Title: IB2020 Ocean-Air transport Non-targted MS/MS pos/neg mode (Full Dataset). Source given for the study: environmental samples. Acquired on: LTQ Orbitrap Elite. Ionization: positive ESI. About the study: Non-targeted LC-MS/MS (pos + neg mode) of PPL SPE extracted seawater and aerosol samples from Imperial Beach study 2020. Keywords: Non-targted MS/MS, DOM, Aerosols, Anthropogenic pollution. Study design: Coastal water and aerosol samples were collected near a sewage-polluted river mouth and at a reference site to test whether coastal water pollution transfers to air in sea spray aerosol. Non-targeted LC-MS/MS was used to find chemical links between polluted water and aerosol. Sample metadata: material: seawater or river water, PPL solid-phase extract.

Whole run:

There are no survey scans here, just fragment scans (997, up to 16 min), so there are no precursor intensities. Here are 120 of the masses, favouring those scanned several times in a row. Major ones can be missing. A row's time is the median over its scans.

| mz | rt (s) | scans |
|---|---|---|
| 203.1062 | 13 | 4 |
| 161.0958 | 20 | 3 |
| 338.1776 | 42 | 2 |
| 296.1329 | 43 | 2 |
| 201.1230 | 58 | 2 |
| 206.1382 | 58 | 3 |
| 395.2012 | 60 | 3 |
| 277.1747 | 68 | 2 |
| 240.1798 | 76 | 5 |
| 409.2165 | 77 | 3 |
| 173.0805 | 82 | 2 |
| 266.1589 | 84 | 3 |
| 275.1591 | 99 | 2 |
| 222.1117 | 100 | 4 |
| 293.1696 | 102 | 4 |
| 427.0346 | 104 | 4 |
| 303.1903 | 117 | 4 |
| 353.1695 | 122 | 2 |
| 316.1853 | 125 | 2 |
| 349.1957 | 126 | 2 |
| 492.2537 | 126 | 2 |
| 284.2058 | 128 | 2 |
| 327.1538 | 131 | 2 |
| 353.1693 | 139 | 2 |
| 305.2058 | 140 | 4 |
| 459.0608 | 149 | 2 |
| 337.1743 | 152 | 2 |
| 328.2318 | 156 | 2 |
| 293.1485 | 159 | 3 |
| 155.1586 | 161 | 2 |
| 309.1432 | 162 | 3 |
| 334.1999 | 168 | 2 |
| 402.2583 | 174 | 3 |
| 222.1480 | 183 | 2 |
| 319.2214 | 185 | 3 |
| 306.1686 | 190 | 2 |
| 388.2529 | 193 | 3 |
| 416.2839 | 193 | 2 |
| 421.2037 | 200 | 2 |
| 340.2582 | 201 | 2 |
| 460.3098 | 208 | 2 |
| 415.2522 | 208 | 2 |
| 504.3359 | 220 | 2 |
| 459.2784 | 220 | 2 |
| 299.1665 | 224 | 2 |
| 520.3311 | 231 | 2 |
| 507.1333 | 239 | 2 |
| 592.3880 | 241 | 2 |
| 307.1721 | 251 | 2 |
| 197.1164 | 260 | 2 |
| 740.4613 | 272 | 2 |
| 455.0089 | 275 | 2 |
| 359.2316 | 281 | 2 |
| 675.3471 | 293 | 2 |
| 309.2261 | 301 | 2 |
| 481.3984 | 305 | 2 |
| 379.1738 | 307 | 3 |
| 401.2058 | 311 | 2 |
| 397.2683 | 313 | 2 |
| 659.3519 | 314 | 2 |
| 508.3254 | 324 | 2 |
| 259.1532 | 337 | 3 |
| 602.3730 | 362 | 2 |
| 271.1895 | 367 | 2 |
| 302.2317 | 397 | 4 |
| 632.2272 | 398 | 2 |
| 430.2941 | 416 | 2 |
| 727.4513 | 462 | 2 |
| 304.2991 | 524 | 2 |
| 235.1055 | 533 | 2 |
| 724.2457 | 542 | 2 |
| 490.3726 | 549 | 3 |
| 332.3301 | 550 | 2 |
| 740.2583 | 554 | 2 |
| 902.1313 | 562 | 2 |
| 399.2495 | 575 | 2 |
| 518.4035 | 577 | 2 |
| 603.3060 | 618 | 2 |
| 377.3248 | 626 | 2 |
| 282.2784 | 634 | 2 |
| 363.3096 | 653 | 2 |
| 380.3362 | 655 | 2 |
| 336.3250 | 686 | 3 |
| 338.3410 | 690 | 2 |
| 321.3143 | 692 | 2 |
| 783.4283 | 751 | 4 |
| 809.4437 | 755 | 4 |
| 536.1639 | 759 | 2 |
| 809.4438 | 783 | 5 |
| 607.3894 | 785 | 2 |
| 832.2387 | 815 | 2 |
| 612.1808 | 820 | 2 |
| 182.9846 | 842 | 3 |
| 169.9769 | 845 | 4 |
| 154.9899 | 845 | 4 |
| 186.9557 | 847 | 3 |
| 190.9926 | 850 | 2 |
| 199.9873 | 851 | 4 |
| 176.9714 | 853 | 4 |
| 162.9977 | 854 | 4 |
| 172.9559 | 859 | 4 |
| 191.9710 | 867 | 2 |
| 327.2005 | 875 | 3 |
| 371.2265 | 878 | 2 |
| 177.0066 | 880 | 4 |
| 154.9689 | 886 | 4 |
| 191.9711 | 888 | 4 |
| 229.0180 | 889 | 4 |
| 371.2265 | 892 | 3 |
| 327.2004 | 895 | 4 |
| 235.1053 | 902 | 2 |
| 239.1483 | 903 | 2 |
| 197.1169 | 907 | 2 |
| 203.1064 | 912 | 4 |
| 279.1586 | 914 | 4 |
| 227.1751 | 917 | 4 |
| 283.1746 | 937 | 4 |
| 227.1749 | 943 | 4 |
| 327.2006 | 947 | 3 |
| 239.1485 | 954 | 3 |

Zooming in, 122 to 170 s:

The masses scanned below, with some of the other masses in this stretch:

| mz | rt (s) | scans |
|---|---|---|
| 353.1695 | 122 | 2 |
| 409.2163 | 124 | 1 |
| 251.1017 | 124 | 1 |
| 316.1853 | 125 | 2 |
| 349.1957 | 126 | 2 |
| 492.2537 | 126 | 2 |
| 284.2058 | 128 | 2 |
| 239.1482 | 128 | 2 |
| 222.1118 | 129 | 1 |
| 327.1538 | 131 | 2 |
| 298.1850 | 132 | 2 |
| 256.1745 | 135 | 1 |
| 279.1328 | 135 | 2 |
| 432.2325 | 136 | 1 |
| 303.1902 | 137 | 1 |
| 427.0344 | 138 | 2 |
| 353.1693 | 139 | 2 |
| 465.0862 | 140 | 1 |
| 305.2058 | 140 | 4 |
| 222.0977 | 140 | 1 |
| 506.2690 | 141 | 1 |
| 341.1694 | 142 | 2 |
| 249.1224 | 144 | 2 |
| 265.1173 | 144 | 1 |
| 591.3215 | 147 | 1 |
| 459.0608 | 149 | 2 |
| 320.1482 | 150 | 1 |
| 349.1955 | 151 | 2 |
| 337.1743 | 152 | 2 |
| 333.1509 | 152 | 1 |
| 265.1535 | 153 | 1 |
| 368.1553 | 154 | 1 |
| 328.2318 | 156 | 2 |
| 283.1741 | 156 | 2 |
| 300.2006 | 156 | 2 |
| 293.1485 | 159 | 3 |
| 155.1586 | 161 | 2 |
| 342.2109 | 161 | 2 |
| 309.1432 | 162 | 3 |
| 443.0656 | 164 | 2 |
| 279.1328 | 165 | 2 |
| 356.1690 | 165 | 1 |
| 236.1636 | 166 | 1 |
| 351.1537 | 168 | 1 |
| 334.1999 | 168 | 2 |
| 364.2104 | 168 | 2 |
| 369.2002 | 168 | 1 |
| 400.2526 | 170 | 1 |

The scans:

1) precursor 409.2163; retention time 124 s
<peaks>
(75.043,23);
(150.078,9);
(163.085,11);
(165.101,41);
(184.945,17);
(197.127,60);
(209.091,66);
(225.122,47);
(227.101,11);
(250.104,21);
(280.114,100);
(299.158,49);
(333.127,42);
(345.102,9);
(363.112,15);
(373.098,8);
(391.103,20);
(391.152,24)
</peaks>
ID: Fragments with one fitting formula: 165.101 C9H13N2O+, 75.043 C3H7O2+. No formula scored well. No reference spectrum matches.

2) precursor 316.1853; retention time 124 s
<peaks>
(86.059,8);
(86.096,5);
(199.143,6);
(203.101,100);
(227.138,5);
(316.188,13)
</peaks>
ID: Ion C14H26N3O5+, likely [M+H]+ of C14H25N3O5; structure open. Likely class: Carboxylic acids and derivatives.
Assigned peaks: 86.059: C4H8NO+; 86.096: C5H12N+; 199.143: C10H19N2O2+; 203.101: C8H15N2O4+; 227.138: C11H19N2O3+ (loss of C3H7NO2)

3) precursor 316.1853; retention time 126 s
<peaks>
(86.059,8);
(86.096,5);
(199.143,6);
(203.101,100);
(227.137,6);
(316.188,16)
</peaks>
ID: Ion C14H26N3O5+, likely [M+H]+ of C14H25N3O5; structure open. Likely class: Carboxylic acids and derivatives.
Assigned peaks: 86.059: C4H8NO+; 86.096: C5H12N+; 199.143: C10H19N2O2+; 203.101: C8H15N2O4+; 227.137: C11H19N2O3+ (loss of C3H7NO2); 316.188: C14H26N3O5+ (precursor)

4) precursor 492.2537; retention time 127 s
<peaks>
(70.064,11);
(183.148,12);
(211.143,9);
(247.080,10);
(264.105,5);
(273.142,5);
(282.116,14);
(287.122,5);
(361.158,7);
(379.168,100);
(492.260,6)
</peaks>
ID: Ion C21H38N3O10+, likely [M+H]+ of C21H37N3O10; structure open.
Assigned peaks: 70.064: C4H8N+; 183.148: C10H19N2O+; 211.143: C11H19N2O2+; 247.080: C10H15O7+; 264.105: C10H18NO7+; 273.142: C12H21N2O5+; 282.116: C10H20NO8+; 287.122: C12H19N2O6+; 361.158: C15H25N2O8+; 379.168: C15H27N2O9+

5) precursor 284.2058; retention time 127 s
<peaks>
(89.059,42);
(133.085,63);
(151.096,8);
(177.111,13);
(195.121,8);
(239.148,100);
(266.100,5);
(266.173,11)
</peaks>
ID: Ion C12H30NO6+, likely [M+NH4]+ of C12H26O6; structure open. Likely class: Organooxygen compounds.
Possible structures for C12H26O6 [M+NH4]+ (probability): 51% 3,6,9,12,15-Pentaoxaheptadecan-1-ol, CCOCCOCCOCCOCCOCCO; 49% none of these
Assigned peaks: 89.059: C4H9O2+; 133.085: C6H13O3+; 151.096: C6H15O4+; 195.121: C8H19O5+ (loss of C4H11NO); 239.148: C10H23O6+ (loss of C2H7N)

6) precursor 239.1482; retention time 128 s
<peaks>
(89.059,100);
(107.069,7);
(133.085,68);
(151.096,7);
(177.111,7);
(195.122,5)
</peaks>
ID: The ion is C10H23O6+. Likely class: Organooxygen compounds. Possibly formed in the source.
Assigned peaks: 89.059: C4H9O2+; 107.069: C4H11O3+; 133.085: C6H13O3+; 151.096: C6H15O4+ (loss of C4H8O2); 177.111: C8H17O4+ (loss of C2H6O2); 195.122: C8H19O5+ (loss of C2H4O)

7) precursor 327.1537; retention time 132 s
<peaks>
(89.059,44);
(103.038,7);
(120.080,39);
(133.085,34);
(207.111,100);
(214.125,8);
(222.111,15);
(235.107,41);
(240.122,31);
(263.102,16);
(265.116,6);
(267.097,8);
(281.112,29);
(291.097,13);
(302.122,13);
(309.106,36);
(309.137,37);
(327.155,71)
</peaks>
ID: Tentative formulas, best first: C15H23N2O6+, score 0.60. The first would be C15H22N2O6 as [M+H]+. Under C15H23N2O6+: fragments: 265.116 C13H17N2O4+, 240.122 C12H18NO4+, 235.107 C12H15N2O3+, 222.111 C12H16NO3+, 207.111 C11H15N2O2+, 133.085 C6H13O3+, 120.080 C8H10N+, 103.038 C4H7O3+, 89.059 C4H9O2+. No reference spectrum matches.

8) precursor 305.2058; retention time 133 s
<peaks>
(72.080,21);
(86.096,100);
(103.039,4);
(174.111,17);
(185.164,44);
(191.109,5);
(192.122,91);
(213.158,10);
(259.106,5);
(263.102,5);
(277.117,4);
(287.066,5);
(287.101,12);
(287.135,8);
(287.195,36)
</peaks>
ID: Ion C14H29N2O5+, likely [M+H]+ of C14H28N2O5; structure open. Likely class: Carboxylic acids and derivatives.
Possible structures for C14H28N2O5 [M+H]+ (probability): 11% CCC(C)C(N)C(=O)NC(C(=O)OCC(O)CO)C(C)C (in silico); 89% none of these
Assigned peaks: 72.080: C4H10N+; 86.096: C5H12N+; 103.039: C4H7O3+; 174.111: C8H16NO3+; 185.164: C10H21N2O+; 192.122: C8H18NO4+; 213.158: C11H21N2O2+ (loss of C3H8O3); 287.195: C14H27N2O4+ (loss of H2O)

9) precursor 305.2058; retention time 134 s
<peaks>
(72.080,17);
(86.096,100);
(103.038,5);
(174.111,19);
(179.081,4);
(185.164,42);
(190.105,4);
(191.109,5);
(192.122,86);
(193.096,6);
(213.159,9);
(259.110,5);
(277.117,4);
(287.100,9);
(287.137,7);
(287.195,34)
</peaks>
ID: Ion C14H29N2O5+, likely [M+H]+ of C14H28N2O5; structure open. Likely class: Carboxylic acids and derivatives.
Possible structures for C14H28N2O5 [M+H]+ (probability): 11% CCC(C)C(N)C(=O)NC(C(=O)OCC(O)CO)C(C)C (in silico); 89% none of these
Assigned peaks: 72.080: C4H10N+; 86.096: C5H12N+; 103.038: C4H7O3+; 174.111: C8H16NO3+; 185.164: C10H21N2O+; 190.105: C8H16NO4+; 192.122: C8H18NO4+; 213.159: C11H21N2O2+ (loss of C3H8O3); 287.195: C14H27N2O4+ (loss of H2O)

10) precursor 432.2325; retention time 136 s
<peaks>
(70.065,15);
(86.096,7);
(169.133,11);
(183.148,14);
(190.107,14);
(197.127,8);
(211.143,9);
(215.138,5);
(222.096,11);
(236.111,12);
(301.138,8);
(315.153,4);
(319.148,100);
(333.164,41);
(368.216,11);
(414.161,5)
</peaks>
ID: Ion C19H34N3O8+, likely [M+H]+ of C19H33N3O8; structure open.
Assigned peaks: 70.065: C4H8N+; 86.096: C5H12N+; 169.133: C9H17N2O+; 183.148: C10H19N2O+; 190.107: C8H16NO4+; 197.127: C10H17N2O2+; 211.143: C11H19N2O2+; 215.138: C10H19N2O3+; 222.096: C8H16NO6+; 236.111: C9H18NO6+; 301.138: C13H21N2O6+; 315.153: C14H23N2O6+; 319.148: C13H23N2O7+; 333.164: C14H25N2O7+ (loss of C5H9NO); 368.216: C18H30N3O5+ (loss of CH2O2 + H2O)

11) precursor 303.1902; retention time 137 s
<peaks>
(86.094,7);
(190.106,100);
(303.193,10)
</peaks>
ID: Ion C14H27N2O5+, likely [M+H]+ of C14H26N2O5; structure open. Likely class: Carboxylic acids and derivatives.
Possible structures for C14H26N2O5 [M+H]+ (probability): 9% CCC(C)C(N)C(=O)N1CCCC1C(=O)OCC(O)CO (in silico); 9% CC(C)CC(N)C(=O)N1CCCC1C(=O)OCC(O)CO (in silico); 82% none of these
Assigned peaks: 190.106: C8H16NO4+; 303.193: C14H27N2O5+ (precursor)

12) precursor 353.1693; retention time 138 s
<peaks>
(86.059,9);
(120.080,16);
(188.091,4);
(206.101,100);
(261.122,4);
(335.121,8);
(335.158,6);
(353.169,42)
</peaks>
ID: Ion C17H25N2O6+, likely [M+H]+ of C17H24N2O6; structure open. Likely class: Carboxylic acids and derivatives.
Possible structures for C17H24N2O6 [M+H]+ (probability): 17% NC(Cc1ccccc1)C(=O)N1CC(O)CC1C(=O)OCC(O)CO (in silico); 83% none of these
Assigned peaks: 86.059: C4H8NO+; 120.080: C8H10N+; 188.091: C8H14NO4+; 206.101: C8H16NO5+; 261.122: C14H17N2O3+ (loss of C3H8O3); 335.158: C17H23N2O5+ (loss of H2O); 353.169: C17H25N2O6+ (precursor)

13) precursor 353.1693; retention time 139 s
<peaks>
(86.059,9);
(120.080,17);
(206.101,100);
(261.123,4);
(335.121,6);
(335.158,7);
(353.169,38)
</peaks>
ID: Ion C17H25N2O6+, likely [M+H]+ of C17H24N2O6; structure open. Likely class: Carboxylic acids and derivatives.
Possible structures for C17H24N2O6 [M+H]+ (probability): 17% NC(Cc1ccccc1)C(=O)N1CC(O)CC1C(=O)OCC(O)CO (in silico); 83% none of these
Assigned peaks: 86.059: C4H8NO+; 120.080: C8H10N+; 206.101: C8H16NO5+; 261.123: C14H17N2O3+ (loss of C3H8O3); 335.158: C17H23N2O5+ (loss of H2O); 353.169: C17H25N2O6+ (precursor)

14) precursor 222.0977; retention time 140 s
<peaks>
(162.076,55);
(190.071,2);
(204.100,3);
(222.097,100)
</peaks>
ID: Ion C9H12N5O2+, likely [M+H]+ of C9H11N5O2; structure open. Likely class: Carboxylic acids and derivatives.
Assigned peaks: 162.076: C7H8N5+ (loss of C2H4O2); 190.071: C8H8N5O+ (loss of CH4O); 222.097: C9H12N5O2+ (precursor)

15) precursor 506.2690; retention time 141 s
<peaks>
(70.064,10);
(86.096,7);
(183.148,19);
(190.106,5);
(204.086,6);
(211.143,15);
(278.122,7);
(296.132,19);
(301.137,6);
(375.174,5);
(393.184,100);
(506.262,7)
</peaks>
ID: Tentative formulas, best first: C22H40N3O10+, score 0.59. The first would be C22H39N3O10 as [M+H]+. Under C22H40N3O10+: fragment formulas: 393.184 C16H29N2O9+, 375.174 C16H27N2O8+, 301.137 C13H21N2O6+, 296.132 C11H22NO8+, 278.122 C11H20NO7+, 211.143 C11H19N2O2+, 204.086 C8H14NO5+, 190.106 C8H16NO4+, 183.148 C10H19N2O+, 86.096 C5H12N+, 70.064 C4H8N+. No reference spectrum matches.

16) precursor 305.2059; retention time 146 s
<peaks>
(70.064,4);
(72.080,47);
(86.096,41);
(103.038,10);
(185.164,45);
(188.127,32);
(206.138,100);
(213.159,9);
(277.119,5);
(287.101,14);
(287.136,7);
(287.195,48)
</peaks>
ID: Ion C14H29N2O5+, likely [M+H]+ of C14H28N2O5; structure open. Likely class: Carboxylic acids and derivatives.
Assigned peaks: 70.064: C4H8N+; 72.080: C4H10N+; 86.096: C5H12N+; 103.038: C4H7O3+; 185.164: C10H21N2O+; 188.127: C9H18NO3+; 206.138: C9H20NO4+ (loss of C5H9NO); 213.159: C11H21N2O2+ (loss of C3H8O3); 287.195: C14H27N2O4+ (loss of H2O)

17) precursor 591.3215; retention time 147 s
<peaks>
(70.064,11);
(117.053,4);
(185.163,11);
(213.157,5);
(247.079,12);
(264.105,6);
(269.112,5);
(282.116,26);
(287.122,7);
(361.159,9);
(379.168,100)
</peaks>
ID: Fragments with one fitting formula: 70.064 C4H8N+. Tentative formulas, best first: C26H47N4O11+, score 0.12. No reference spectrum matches.

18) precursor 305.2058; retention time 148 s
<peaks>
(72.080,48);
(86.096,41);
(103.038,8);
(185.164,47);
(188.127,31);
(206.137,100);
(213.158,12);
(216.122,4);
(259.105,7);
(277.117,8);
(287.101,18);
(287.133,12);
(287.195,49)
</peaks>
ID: Ion C14H29N2O5+, likely [M+H]+ of C14H28N2O5; structure open. Likely class: Carboxylic acids and derivatives.
Assigned peaks: 72.080: C4H10N+; 86.096: C5H12N+; 103.038: C4H7O3+; 185.164: C10H21N2O+; 188.127: C9H18NO3+; 206.137: C9H20NO4+ (loss of C5H9NO); 213.158: C11H21N2O2+ (loss of C3H8O3); 216.122: C10H18NO4+ (loss of C4H11NO); 287.195: C14H27N2O4+ (loss of H2O)

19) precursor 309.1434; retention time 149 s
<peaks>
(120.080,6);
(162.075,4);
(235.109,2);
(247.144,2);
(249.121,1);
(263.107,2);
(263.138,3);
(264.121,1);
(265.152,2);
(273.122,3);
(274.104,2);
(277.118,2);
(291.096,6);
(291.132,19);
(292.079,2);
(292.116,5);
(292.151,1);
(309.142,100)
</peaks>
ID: The ion is C15H21N2O5+.
Assigned peaks: 120.080: C8H10N+; 162.075: C6H12NO4+; 249.121: C13H17N2O3+ (loss of C2H4O2); 263.138: C14H19N2O3+ (loss of CH2O2); 264.121: C14H18NO4+ (loss of CH3NO); 265.152: C14H21N2O3+ (loss of CO2); 273.122: C15H17N2O3+ (loss of 2 H2O); 291.132: C15H19N2O4+ (loss of H2O); 292.116: C15H18NO5+ (loss of NH3); 309.142: C15H21N2O5+ (precursor)

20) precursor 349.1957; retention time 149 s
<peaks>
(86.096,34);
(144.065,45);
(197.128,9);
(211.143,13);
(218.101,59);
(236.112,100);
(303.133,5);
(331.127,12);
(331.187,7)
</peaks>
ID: Ion formula probably C15H29N2O7+.
Assigned peaks: 86.096: C5H12N+; 144.065: C6H10NO3+; 197.128: C10H17N2O2+; 211.143: C11H19N2O2+; 218.101: C9H16NO5+; 236.112: C9H18NO6+

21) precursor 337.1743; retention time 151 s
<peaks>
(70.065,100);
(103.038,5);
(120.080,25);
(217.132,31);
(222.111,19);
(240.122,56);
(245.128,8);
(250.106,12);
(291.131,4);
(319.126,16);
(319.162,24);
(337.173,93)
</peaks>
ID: Ion C17H25N2O5+, likely [M+H]+ of C17H24N2O5; structure open.
Possible structures for C17H24N2O5 [M+H]+ (probability): 20% O=C(NC(Cc1ccccc1)C(=O)OCC(O)CO)C1CCCN1 (in silico); 80% none of these
Assigned peaks: 70.065: C4H8N+; 103.038: C4H7O3+; 120.080: C8H10N+; 217.132: C13H17N2O+; 222.111: C12H16NO3+; 240.122: C12H18NO4+ (loss of C5H7NO); 250.106: C13H16NO4+ (loss of C4H9NO); 319.162: C17H23N2O4+ (loss of H2O); 337.173: C17H25N2O5+ (precursor)

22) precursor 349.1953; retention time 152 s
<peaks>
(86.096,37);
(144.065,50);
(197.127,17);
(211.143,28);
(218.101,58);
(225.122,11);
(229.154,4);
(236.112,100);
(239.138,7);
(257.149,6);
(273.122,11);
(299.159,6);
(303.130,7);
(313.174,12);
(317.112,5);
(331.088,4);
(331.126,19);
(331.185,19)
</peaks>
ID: Ion formula probably C15H29N2O7+.
Assigned peaks: 86.096: C5H12N+; 144.065: C6H10NO3+; 197.127: C10H17N2O2+; 211.143: C11H19N2O2+; 218.101: C9H16NO5+; 229.154: C11H21N2O3+; 236.112: C9H18NO6+; 239.138: C12H19N2O3+; 257.149: C12H21N2O4+ (loss of C3H8O3); 299.159: C14H23N2O5+; 313.174: C15H25N2O5+ (loss of 2 H2O); 331.185: C15H27N2O6+ (loss of H2O)

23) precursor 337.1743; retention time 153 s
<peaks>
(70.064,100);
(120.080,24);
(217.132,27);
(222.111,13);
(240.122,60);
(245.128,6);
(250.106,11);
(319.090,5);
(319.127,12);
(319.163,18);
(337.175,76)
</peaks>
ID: Ion C17H25N2O5+, likely [M+H]+ of C17H24N2O5; structure open.
Possible structures for C17H24N2O5 [M+H]+ (probability): 20% O=C(NC(Cc1ccccc1)C(=O)OCC(O)CO)C1CCCN1 (in silico); 80% none of these
Assigned peaks: 70.064: C4H8N+; 120.080: C8H10N+; 217.132: C13H17N2O+; 222.111: C12H16NO3+; 240.122: C12H18NO4+ (loss of C5H7NO); 245.128: C14H17N2O2+ (loss of C3H8O3); 250.106: C13H16NO4+ (loss of C4H9NO); 319.163: C17H23N2O4+ (loss of H2O); 337.175: C17H25N2O5+ (precursor)

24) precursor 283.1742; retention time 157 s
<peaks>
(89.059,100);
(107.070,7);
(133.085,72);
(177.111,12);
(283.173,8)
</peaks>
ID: [M+H]+, C12H26O7, O(CCOCCOCCO)CCOCCOCCO, Hexaethylene glycol [level 2]. Belongs to Organic oxygen compounds / Organooxygen compounds.
Assigned peaks: 89.059: C4H9O2+; 133.085: C6H13O3+; 177.111: C8H17O4+; 283.173: C12H27O7+ (precursor)

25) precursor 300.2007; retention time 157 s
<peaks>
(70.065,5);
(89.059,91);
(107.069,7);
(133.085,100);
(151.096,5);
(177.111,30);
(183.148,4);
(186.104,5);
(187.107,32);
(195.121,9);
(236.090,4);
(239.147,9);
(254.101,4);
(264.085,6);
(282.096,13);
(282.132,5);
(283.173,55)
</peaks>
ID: Appears at about the same time as scan 24, and together they fit one molecule, C12H26O7, as [M+H]+ there and [M+NH4]+ here. Hexaethylene glycol, OCCOCCOCCOCCOCCOCCO; C12H26O7, [M+NH4]+. No standard was run. Likely class: Organooxygen compounds.
Possible structures for C12H26O7 [M+NH4]+ (probability): 92% Hexaethylene glycol, OCCOCCOCCOCCOCCOCCO; 8% none of these
Assigned peaks: 89.059: C4H9O2+; 107.069: C4H11O3+; 133.085: C6H13O3+; 151.096: C6H15O4+; 195.121: C8H19O5+; 239.147: C10H23O6+ (loss of C2H7NO); 283.173: C12H27O7+ (loss of NH3)

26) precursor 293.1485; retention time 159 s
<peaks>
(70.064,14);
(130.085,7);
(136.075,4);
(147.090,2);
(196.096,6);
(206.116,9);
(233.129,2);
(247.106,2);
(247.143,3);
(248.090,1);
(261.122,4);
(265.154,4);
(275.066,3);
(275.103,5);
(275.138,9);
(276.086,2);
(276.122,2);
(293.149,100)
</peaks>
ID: Ion C15H21N2O4+, likely [M+H]+ of C15H20N2O4; structure open.
Assigned peaks: 70.064: C4H8N+; 130.085: C6H12NO2+; 136.075: C8H10NO+; 147.090: C9H11N2+; 196.096: C10H14NO3+ (loss of C5H7NO); 206.116: C12H16NO2+ (loss of C3H5NO2); 247.106: C13H15N2O3+ (loss of C2H6O); 247.143: C14H19N2O2+ (loss of CH2O2); 248.090: C13H14NO4+ (loss of C2H7N); 261.122: C14H17N2O3+ (loss of CH4O); 275.138: C15H19N2O3+ (loss of H2O); 293.149: C15H21N2O4+ (precursor)

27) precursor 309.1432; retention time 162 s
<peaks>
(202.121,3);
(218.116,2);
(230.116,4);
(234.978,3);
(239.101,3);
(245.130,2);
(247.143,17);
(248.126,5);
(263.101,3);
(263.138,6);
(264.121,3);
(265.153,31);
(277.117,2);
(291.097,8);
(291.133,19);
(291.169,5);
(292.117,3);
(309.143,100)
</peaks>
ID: The ion is C15H21N2O5+.
Assigned peaks: 202.121: C13H16NO+; 218.116: C13H16NO2+ (loss of C2H5NO3); 230.116: C14H16NO2+ (loss of CH5NO3); 239.101: C11H15N2O4+ (loss of C4H6O); 247.143: C14H19N2O2+ (loss of CH2O3); 248.126: C14H18NO3+ (loss of CH3NO2); 263.101: C13H15N2O4+ (loss of C2H6O); 263.138: C14H19N2O3+ (loss of CH2O2); 264.121: C14H18NO4+ (loss of CH3NO); 265.153: C14H21N2O3+ (loss of CO2); 277.117: C14H17N2O4+ (loss of CH4O); 291.133: C15H19N2O4+ (loss of H2O); 292.117: C15H18NO5+ (loss of NH3); 309.143: C15H21N2O5+ (precursor)

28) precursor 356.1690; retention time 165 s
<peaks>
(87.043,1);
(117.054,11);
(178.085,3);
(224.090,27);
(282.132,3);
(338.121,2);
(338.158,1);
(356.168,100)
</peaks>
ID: Ion C17H26NO7+, likely [M+H]+ of C17H25NO7; structure open.
Assigned peaks: 87.043: C4H7O2+; 117.054: C5H9O3+; 178.085: C10H12NO2+; 224.090: C11H14NO4+; 282.132: C14H20NO5+ (loss of C3H6O2); 338.158: C17H24NO6+ (loss of H2O); 356.168: C17H26NO7+ (precursor)

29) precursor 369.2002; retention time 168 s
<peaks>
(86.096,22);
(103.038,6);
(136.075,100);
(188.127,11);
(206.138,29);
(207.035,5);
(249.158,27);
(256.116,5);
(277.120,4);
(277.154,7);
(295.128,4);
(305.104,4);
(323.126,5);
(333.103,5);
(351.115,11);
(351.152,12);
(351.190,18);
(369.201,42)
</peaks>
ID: Tentative formulas, best first: C18H29N2O6+, score 0.80. The first would be C18H28N2O6 as [M+H]+. Under C18H29N2O6+: peaks explained: 351.190 C18H27N2O5+, 277.154 C15H21N2O3+, 256.116 C12H18NO5+, 249.158 C14H21N2O2+, 206.138 C9H20NO4+, 188.127 C9H18NO3+, 136.075 C8H10NO+, 103.038 C4H7O3+, 86.096 C5H12N+. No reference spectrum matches.

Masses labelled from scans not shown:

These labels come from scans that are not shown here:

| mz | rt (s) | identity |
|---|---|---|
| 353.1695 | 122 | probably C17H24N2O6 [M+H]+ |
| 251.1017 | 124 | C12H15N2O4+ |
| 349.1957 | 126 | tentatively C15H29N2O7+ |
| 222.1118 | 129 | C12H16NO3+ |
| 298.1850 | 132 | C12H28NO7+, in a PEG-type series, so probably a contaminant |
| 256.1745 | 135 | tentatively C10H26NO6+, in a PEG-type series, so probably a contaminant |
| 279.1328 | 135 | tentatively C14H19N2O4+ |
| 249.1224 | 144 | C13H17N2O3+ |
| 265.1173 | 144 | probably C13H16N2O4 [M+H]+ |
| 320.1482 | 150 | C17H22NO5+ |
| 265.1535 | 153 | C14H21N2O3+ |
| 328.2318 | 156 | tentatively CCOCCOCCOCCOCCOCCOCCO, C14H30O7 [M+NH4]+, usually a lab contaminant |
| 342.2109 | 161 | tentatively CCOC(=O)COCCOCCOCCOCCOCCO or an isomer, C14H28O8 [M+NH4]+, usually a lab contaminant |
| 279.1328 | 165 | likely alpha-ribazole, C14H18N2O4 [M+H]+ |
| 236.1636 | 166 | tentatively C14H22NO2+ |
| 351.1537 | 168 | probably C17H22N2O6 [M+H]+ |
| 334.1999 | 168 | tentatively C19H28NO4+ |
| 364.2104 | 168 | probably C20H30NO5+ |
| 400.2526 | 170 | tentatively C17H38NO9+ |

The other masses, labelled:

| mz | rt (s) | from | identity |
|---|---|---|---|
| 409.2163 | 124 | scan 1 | unlabelled |
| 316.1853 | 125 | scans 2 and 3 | probably C14H25N3O5 [M+H]+ |
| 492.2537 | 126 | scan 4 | probably C21H37N3O10 [M+H]+ |
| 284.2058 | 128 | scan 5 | probably C12H26O6 [M+NH4]+, in a PEG-type series, so probably a contaminant |
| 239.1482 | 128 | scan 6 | C10H23O6+, in a PEG-type series, so probably a contaminant |
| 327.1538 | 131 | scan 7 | unlabelled |
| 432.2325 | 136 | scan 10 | probably C19H33N3O8 [M+H]+ |
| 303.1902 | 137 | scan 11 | probably C14H26N2O5 [M+H]+ |
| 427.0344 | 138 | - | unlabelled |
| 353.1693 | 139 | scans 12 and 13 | probably C17H24N2O6 [M+H]+ |
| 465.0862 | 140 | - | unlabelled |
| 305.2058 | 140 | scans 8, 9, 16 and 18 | probably C14H28N2O5 [M+H]+ |
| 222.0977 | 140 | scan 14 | probably C9H11N5O2 [M+H]+ |
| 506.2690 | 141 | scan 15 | unlabelled |
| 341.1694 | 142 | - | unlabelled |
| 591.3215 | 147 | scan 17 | unlabelled |
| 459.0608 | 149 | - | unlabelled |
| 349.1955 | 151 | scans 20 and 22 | tentatively C15H29N2O7+ |
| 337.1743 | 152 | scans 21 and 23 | probably C17H24N2O5 [M+H]+ |
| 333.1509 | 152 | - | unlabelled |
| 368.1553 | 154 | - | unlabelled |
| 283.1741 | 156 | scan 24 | putatively Hexaethylene glycol, C12H26O7 [M+H]+, usually a lab contaminant |
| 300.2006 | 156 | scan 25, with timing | probably [M+NH4]+ of the molecule that gives 283.1741 (putatively Hexaethylene glycol), usually a lab contaminant |
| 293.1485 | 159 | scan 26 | probably C15H20N2O4 [M+H]+ |
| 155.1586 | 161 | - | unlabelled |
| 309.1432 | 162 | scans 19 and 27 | C15H21N2O5+ |
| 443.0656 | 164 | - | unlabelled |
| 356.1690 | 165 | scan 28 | probably C17H25NO7 [M+H]+ |
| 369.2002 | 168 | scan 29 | unlabelled |

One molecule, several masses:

- At 156 s, 2 masses probably come from one molecule, putatively Hexaethylene glycol (C12H26O7), usually a lab contaminant: 283.1741 [M+H]+ and 300.2006 [M+NH4]+.